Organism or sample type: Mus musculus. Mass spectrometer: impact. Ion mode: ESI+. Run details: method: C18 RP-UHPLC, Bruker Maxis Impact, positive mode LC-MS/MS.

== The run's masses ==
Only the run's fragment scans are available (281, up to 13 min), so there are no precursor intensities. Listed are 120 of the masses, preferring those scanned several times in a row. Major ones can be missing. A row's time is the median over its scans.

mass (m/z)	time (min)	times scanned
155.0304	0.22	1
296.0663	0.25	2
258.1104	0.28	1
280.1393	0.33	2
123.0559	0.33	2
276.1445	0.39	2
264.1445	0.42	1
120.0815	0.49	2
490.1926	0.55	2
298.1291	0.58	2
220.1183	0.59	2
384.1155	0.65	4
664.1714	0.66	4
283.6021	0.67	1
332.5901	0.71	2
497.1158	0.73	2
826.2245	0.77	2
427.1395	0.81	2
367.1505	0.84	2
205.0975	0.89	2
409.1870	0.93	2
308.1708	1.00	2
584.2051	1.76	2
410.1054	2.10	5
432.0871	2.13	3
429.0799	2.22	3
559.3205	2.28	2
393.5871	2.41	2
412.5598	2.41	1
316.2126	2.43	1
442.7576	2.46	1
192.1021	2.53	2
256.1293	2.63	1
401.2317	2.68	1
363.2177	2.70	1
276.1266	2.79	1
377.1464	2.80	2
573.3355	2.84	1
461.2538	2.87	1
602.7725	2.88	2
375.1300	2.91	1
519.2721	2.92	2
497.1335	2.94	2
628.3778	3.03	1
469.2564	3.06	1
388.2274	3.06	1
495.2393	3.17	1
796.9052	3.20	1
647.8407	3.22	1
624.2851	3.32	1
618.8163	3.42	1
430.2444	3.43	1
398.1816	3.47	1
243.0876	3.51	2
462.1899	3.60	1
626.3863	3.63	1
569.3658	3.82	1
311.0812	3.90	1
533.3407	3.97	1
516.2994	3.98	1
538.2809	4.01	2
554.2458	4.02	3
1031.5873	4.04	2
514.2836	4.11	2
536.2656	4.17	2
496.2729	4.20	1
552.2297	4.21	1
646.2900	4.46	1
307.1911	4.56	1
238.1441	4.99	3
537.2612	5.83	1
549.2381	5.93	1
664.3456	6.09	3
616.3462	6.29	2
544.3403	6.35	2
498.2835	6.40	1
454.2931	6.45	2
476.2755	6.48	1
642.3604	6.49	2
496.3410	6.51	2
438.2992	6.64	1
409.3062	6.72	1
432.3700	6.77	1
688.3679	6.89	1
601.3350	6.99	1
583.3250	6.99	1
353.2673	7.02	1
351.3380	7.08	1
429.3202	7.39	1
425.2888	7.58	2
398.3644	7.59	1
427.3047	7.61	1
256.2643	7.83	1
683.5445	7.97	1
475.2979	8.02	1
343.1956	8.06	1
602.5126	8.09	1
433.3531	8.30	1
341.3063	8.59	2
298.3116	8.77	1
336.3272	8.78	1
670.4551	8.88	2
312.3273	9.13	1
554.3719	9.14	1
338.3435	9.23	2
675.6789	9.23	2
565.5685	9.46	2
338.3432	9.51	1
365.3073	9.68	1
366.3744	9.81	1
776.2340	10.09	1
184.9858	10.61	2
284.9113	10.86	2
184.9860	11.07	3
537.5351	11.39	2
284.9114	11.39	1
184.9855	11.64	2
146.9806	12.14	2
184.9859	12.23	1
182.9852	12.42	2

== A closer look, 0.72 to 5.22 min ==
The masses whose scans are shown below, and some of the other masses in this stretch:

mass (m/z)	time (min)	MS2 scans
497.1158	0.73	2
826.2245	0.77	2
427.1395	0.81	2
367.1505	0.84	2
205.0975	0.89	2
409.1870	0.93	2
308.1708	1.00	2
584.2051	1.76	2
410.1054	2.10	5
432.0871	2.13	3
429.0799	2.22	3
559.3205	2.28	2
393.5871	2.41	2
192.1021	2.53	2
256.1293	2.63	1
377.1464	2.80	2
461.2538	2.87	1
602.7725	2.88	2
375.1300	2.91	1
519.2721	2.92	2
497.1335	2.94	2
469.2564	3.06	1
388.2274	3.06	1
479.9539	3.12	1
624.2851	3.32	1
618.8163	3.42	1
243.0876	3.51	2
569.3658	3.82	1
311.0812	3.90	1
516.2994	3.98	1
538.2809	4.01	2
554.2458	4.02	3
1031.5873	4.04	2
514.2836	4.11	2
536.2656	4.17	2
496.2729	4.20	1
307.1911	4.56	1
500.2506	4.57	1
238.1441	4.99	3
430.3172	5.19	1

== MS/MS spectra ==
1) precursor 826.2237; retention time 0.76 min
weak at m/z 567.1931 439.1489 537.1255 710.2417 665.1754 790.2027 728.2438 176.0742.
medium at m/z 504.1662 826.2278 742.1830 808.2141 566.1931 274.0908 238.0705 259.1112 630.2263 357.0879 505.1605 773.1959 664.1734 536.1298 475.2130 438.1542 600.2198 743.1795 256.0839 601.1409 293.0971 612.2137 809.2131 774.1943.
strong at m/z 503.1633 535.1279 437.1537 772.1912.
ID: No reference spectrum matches. No formula scored well. Neutral losses: H2O to 808.2141, 3 H2O to 772.1912, C6H10O5 to 664.1734.

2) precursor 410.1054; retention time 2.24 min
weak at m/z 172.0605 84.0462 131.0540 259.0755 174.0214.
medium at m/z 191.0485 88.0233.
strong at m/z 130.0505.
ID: C14H24N3O7S2+; most likely C14H23N3O7S2 as [M+H]+. No structure assigned.
Peak formulas, by exact mass: 130.0505 = C5H8NO3+ | 172.0605 = C7H10NO4+ | 259.0755 = C10H15N2O4S+
Chance of each structure for C14H23N3O7S2 [M+H]+: CSCSCC(NC(=O)CCC(NC(C)=O)C(=O)O)C(=O)NCC(=O)O (in silico), p=0.21 | CSCSCC(NC(=O)C(CCC(=O)O)NC(C)=O)C(=O)NCC(=O)O, p=0.08 | other, p=0.71

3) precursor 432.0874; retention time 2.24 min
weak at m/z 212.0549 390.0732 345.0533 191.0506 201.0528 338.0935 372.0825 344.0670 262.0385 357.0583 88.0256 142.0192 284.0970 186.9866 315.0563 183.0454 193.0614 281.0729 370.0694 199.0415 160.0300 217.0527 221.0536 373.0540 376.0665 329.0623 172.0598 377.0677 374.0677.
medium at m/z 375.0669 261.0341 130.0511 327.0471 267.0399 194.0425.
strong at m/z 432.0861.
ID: Comes out with scan 2, and together they fit one molecule, C14H23N3O7S2, as [M+H]+ there and [M+Na]+ here. So this ion is probably C14H23N3NaO7S2+.
Peak formulas, by exact mass: 130.0511 = C5H8NO3+ | 142.0192 = C5H6N2OS+• | 186.9866 = C5H8NaO2S2+ | 193.0614 = C9H9N2O3+ | 217.0527 = C9H13O4S+ | 221.0536 = C8H10N2NaO4+ | 284.0970 = C13H18NO4S+ | 357.0583 = C14H17N2O5S2+ | 370.0694 = C12H17N3NaO7S+ (C2H6S lost) | 372.0825 = C12H19N3NaO7S+ (C2H4S lost) | 373.0540 = C14H17N2O6S2+ | 432.0861 = C14H23N3NaO7S2+ precursor
Chance of each structure for C14H23N3O7S2 [M+Na]+: CCSSCC(NC(=O)CCC(NC(C)=O)C(=O)O)C(=O)NCC(=O)O (in silico), p=0.20 | other, p=0.80

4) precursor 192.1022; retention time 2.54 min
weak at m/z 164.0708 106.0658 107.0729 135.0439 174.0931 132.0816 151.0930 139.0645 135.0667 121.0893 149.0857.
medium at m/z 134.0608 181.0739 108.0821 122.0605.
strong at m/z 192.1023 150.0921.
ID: The ion is C11H14NO2+.
Peak formulas, by exact mass: 106.0658 = C7H8N+ (C4H6O2 lost) | 107.0729 = C7H9N+• | 122.0605 = C7H8NO+ (C4H6O lost) | 132.0816 = C9H10N+ (C2H4O2 lost) | 134.0608 = C8H8NO+ (C3H6O lost) | 135.0439 = C8H7O2+ (C3H7N lost) | 150.0921 = C9H12NO+ (C2H2O lost) | 164.0708 = C9H10NO2+ (C2H4 lost) | 192.1023 = C11H14NO2+ precursor

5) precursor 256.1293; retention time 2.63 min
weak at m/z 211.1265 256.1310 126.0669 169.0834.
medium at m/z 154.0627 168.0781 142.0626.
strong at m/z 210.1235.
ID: C11H18N3O4+; most likely C11H17N3O4 as [M+H]+. No structure assigned. Class: Carboxylic acids and derivatives.
Peak formulas, by exact mass: 126.0669 = C5H8N3O+ | 154.0627 = C8H10O3+• | 168.0781 = C7H10N3O2+ (C4H8O2 lost) | 210.1235 = C10H16N3O2+ (CH2O2 lost) | 256.1310 = C11H18N3O4+ precursor

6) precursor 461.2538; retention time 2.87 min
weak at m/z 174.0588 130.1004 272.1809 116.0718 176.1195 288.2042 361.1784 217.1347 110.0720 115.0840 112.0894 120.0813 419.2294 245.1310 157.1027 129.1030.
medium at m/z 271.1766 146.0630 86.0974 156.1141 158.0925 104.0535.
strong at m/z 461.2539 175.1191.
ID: C19H37N6O5S+; most likely C19H36N6O5S as [M+H]+. No structure assigned. Class: Polypeptides.
Peak formulas, by exact mass: 86.0974 = C5H12N+ | 104.0535 = C4H10NS+ | 110.0720 = C5H8N3+ | 116.0718 = C5H10NO2+ | 120.0813 = C8H10N+ | 129.1030 = C6H13N2O+ | 146.0630 = C6H12NOS+ | 156.1141 = C7H14N3O+ | 158.0925 = C6H12N3O2+ | 174.0588 = C7H12NO2S+ | 175.1191 = C6H15N4O2+ | 217.1347 = C13H17N2O+ | 271.1766 = C12H23N4O3+ | 288.2042 = C12H26N5O3+ | 461.2539 = C19H37N6O5S+ precursor

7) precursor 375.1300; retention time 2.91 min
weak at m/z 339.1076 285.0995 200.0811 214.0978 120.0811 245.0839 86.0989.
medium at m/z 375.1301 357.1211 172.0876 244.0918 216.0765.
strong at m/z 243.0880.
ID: C17H19N4O6+; most likely C17H18N4O6 as [M+H]+. No structure assigned.
Peak formulas, by exact mass: 120.0811 = C8H10N+ | 172.0876 = C10H10N3+ | 214.0978 = C12H12N3O+ | 216.0765 = C11H10N3O2+ | 243.0880 = C12H11N4O2+ | 245.0839 = C15H9N4+ | 285.0995 = C14H13N4O3+ (C3H6O3 lost) | 357.1211 = C17H17N4O5+ (H2O lost) | 375.1301 = C17H19N4O6+ precursor
Chance of each structure for C17H18N4O6 [M+H]+: Cc1cc2nc3c(=O)[nH]c(=O)nc-3n(CC(O)C(O)C(=O)CO)c2cc1C, p=0.27 | Cc1cc2nc3c(=O)[nH]c(=O)nc-3n(CC3OC(O)C(O)C3O)c2cc1C, p=0.06 | other, p=0.67

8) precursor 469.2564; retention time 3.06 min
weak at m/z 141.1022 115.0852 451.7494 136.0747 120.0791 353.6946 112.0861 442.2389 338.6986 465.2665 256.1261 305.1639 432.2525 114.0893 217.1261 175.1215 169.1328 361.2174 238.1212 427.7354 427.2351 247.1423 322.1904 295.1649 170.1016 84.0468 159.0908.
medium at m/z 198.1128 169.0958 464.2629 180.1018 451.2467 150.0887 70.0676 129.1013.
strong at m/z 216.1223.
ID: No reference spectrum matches. No formula scored well. Neutral losses: H2O to 451.2467.

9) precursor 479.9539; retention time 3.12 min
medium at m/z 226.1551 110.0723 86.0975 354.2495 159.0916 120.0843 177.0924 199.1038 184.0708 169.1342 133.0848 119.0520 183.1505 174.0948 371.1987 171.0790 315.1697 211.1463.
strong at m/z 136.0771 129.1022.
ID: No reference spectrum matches. No formula scored well. By mass alone: 169.1342 C9H17N2O+, 159.0916 C10H11N2+, 86.0975 C5H12N+. Possible markers: 159.0916 (tryptophan immonium).

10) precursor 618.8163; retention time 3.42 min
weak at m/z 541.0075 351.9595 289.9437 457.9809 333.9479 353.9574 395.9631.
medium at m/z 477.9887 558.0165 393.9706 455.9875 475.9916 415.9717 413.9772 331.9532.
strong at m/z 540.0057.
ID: Reads as inorganic or metal-containing ion.

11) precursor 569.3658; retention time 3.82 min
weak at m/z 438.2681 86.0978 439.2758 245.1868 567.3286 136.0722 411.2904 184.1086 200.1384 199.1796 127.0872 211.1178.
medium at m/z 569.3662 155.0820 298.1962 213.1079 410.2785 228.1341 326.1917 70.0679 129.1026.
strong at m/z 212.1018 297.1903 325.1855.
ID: C27H49N6O7+; most likely C27H48N6O7 as [M+H]+. No structure assigned.
Peak formulas, by exact mass: 127.0872 = C6H11N2O+ | 129.1026 = C6H13N2O+ | 136.0722 = C3H10N3O3+ | 155.0820 = C7H11N2O2+ | 184.1086 = C8H14N3O2+ | 211.1178 = C8H19O6+ | 228.1341 = C10H18N3O3+ | 245.1868 = C12H25N2O3+ | 410.2785 = C20H36N5O4+ | 569.3662 = C27H49N6O7+ precursor

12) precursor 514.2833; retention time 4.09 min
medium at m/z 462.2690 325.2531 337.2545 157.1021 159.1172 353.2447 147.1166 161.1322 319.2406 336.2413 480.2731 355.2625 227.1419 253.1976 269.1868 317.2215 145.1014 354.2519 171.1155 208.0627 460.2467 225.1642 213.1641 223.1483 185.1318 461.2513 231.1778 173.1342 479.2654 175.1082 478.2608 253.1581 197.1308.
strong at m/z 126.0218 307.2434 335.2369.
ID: The ion is C26H44NO7S+.
Peak formulas, by exact mass: 126.0218 = C2H8NO3S+ | 145.1014 = C11H13+ | 147.1166 = C11H15+ | 157.1021 = C12H13+ | 159.1172 = C12H15+ | 161.1322 = C12H17+ | 213.1641 = C16H21+ | 223.1483 = C17H19+ | 225.1642 = C17H21+ | 231.1778 = C13H27OS+ | 253.1581 = C18H21O+ | 307.2434 = C23H31+ | 325.2531 = C23H33O+ | 335.2369 = C24H31O+ | 337.2545 = C24H33O+ | 355.2625 = C24H35O2+ | 478.2608 = C26H40NO5S+ (2 H2O lost)

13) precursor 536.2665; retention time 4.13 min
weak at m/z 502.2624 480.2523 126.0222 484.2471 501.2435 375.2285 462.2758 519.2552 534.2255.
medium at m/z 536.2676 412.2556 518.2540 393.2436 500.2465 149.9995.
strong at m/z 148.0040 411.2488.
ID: Likely CC(CCC(=O)NCCS(=O)(=O)O)C1CCC2C3C(O)CC4CC(=O)CCC4(C)C3CC(O)C12C or a close isomer (C26H43NO7S, [M+Na]+).
Peak formulas, by exact mass: 126.0222 = C2H8NO3S+ | 149.9995 = C5H5NNaOS+ | 393.2436 = C21H38NaO3S+ | 518.2540 = C26H41NNaO6S+ (H2O lost) | 536.2676 = C26H43NNaO7S+ precursor

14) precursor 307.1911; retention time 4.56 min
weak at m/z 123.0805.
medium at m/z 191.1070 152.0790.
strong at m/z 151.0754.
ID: [M+H]+ of C18H26O4; a weak lead is 5'-Carboxy-gamma-chromanol, Cc1c(O)cc2c(c1C)OC(C)(CCCC(C)C(=O)O)CC2 or something close to it.
Peak formulas, by exact mass: 123.0805 = C8H11O+ | 151.0754 = C9H11O2+ | 191.1070 = C12H15O2+
Chance of each structure for C18H26O4 [M+H]+: 5'-Carboxy-gamma-chromanol, Cc1c(O)cc2c(c1C)OC(C)(CCCC(C)C(=O)O)CC2, p=0.45 | Cc1cc(O)c(C)c2c1OC(C)(CCCC(C)C(=O)O)CC2 (in silico), p=0.03 | other, p=0.52

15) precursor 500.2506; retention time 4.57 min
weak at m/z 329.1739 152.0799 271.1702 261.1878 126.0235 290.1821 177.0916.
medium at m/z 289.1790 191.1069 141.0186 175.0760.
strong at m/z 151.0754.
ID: C24H38NO10+; most likely C24H34O10 as [M+NH4]+. No structure assigned.
Peak formulas, by exact mass: 141.0186 = C6H5O4+ | 151.0754 = C9H11O2+ | 175.0760 = C11H11O2+ | 177.0916 = C11H13O2+ | 191.1069 = C12H15O2+ | 271.1702 = C18H23O2+ | 289.1790 = C18H25O3+

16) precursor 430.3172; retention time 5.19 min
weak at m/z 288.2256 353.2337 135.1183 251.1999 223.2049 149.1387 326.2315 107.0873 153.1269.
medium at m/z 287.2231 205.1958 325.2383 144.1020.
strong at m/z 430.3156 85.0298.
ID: acylcarnitine; CAR 16:1;O2; C23H43NO6; [M+H]+. The places of the oxygens and of any double bond are not determined.
Peak formulas, by exact mass: 144.1020 = C7H14NO2+ | 153.1269 = C10H17O+ | 205.1958 = C15H25+ | 251.1999 = C16H27O2+ | 287.2231 = C16H31O4+ | 325.2383 = C19H33O4+ | 353.2337 = C20H33O5+ | 430.3156 = C23H44NO6+ precursor

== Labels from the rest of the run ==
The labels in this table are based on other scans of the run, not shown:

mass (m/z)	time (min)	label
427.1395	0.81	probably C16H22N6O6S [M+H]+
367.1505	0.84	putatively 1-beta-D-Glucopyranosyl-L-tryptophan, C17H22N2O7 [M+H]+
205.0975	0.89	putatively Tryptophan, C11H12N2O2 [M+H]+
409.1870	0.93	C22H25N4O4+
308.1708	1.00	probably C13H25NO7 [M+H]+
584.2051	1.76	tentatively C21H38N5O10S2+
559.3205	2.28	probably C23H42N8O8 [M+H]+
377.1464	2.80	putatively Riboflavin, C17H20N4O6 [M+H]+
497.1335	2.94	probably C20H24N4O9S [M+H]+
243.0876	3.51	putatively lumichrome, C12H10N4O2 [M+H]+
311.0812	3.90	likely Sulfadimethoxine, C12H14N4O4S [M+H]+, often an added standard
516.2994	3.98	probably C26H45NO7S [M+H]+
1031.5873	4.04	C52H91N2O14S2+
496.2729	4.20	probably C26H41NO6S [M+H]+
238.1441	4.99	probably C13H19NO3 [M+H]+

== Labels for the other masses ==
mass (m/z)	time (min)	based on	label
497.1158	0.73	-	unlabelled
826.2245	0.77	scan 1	unlabelled
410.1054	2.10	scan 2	probably C14H23N3O7S2 [M+H]+
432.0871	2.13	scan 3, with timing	probably [M+Na]+ of the molecule that gives 410.1054 (C14H23N3O7S2)
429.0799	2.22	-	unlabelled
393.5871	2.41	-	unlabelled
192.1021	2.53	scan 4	C11H14NO2+
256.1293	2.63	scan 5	probably C11H17N3O4 [M+H]+
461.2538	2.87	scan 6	probably C19H36N6O5S [M+H]+
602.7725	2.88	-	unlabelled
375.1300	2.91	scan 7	probably C17H18N4O6 [M+H]+
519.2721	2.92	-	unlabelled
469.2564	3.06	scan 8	unlabelled
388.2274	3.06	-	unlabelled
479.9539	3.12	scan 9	unlabelled
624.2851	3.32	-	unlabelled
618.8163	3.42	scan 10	probably an inorganic or metal-containing ion
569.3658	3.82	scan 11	probably C27H48N6O7 [M+H]+
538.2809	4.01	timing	probably [M+Na]+ of the molecule that gives 516.2994 (C26H45NO7S)
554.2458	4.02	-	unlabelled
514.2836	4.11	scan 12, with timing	probably [M+H]+ of the molecule that gives 536.2656 (C26H43NO7S)
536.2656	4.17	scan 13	likely CC(CCC(=O)NCCS(=O)(=O)O)C1CCC2C3C(O)CC4CC(=O)CCC4(C)C3CC(O)C12C or an isomer, C26H43NO7S [M+Na]+
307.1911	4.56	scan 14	tentatively 5'-Carboxy-gamma-chromanol or an isomer, C18H26O4 [M+H]+
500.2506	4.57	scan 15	probably C24H34O10 [M+NH4]+
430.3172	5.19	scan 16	CAR 16:1;O2, C23H43NO6 [M+H]+

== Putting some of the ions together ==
- At 2.10 min, 2 masses probably come from one molecule, C14H23N3O7S2: 410.1054 [M+H]+ and 432.0871 [M+Na]+.
- At 3.98 min, 2 masses probably come from one molecule, C26H45NO7S: 516.2994 [M+H]+ and 538.2809 [M+Na]+.
- At 4.17 min, 2 masses probably come from one molecule, likely CC(CCC(=O)NCCS(=O)(=O)O)C1CCC2C3C(O)CC4CC(=O)CCC4(C)C3CC(O)C12C or an isomer (C26H43NO7S): 536.2656 [M+Na]+ and 514.2836 [M+H]+.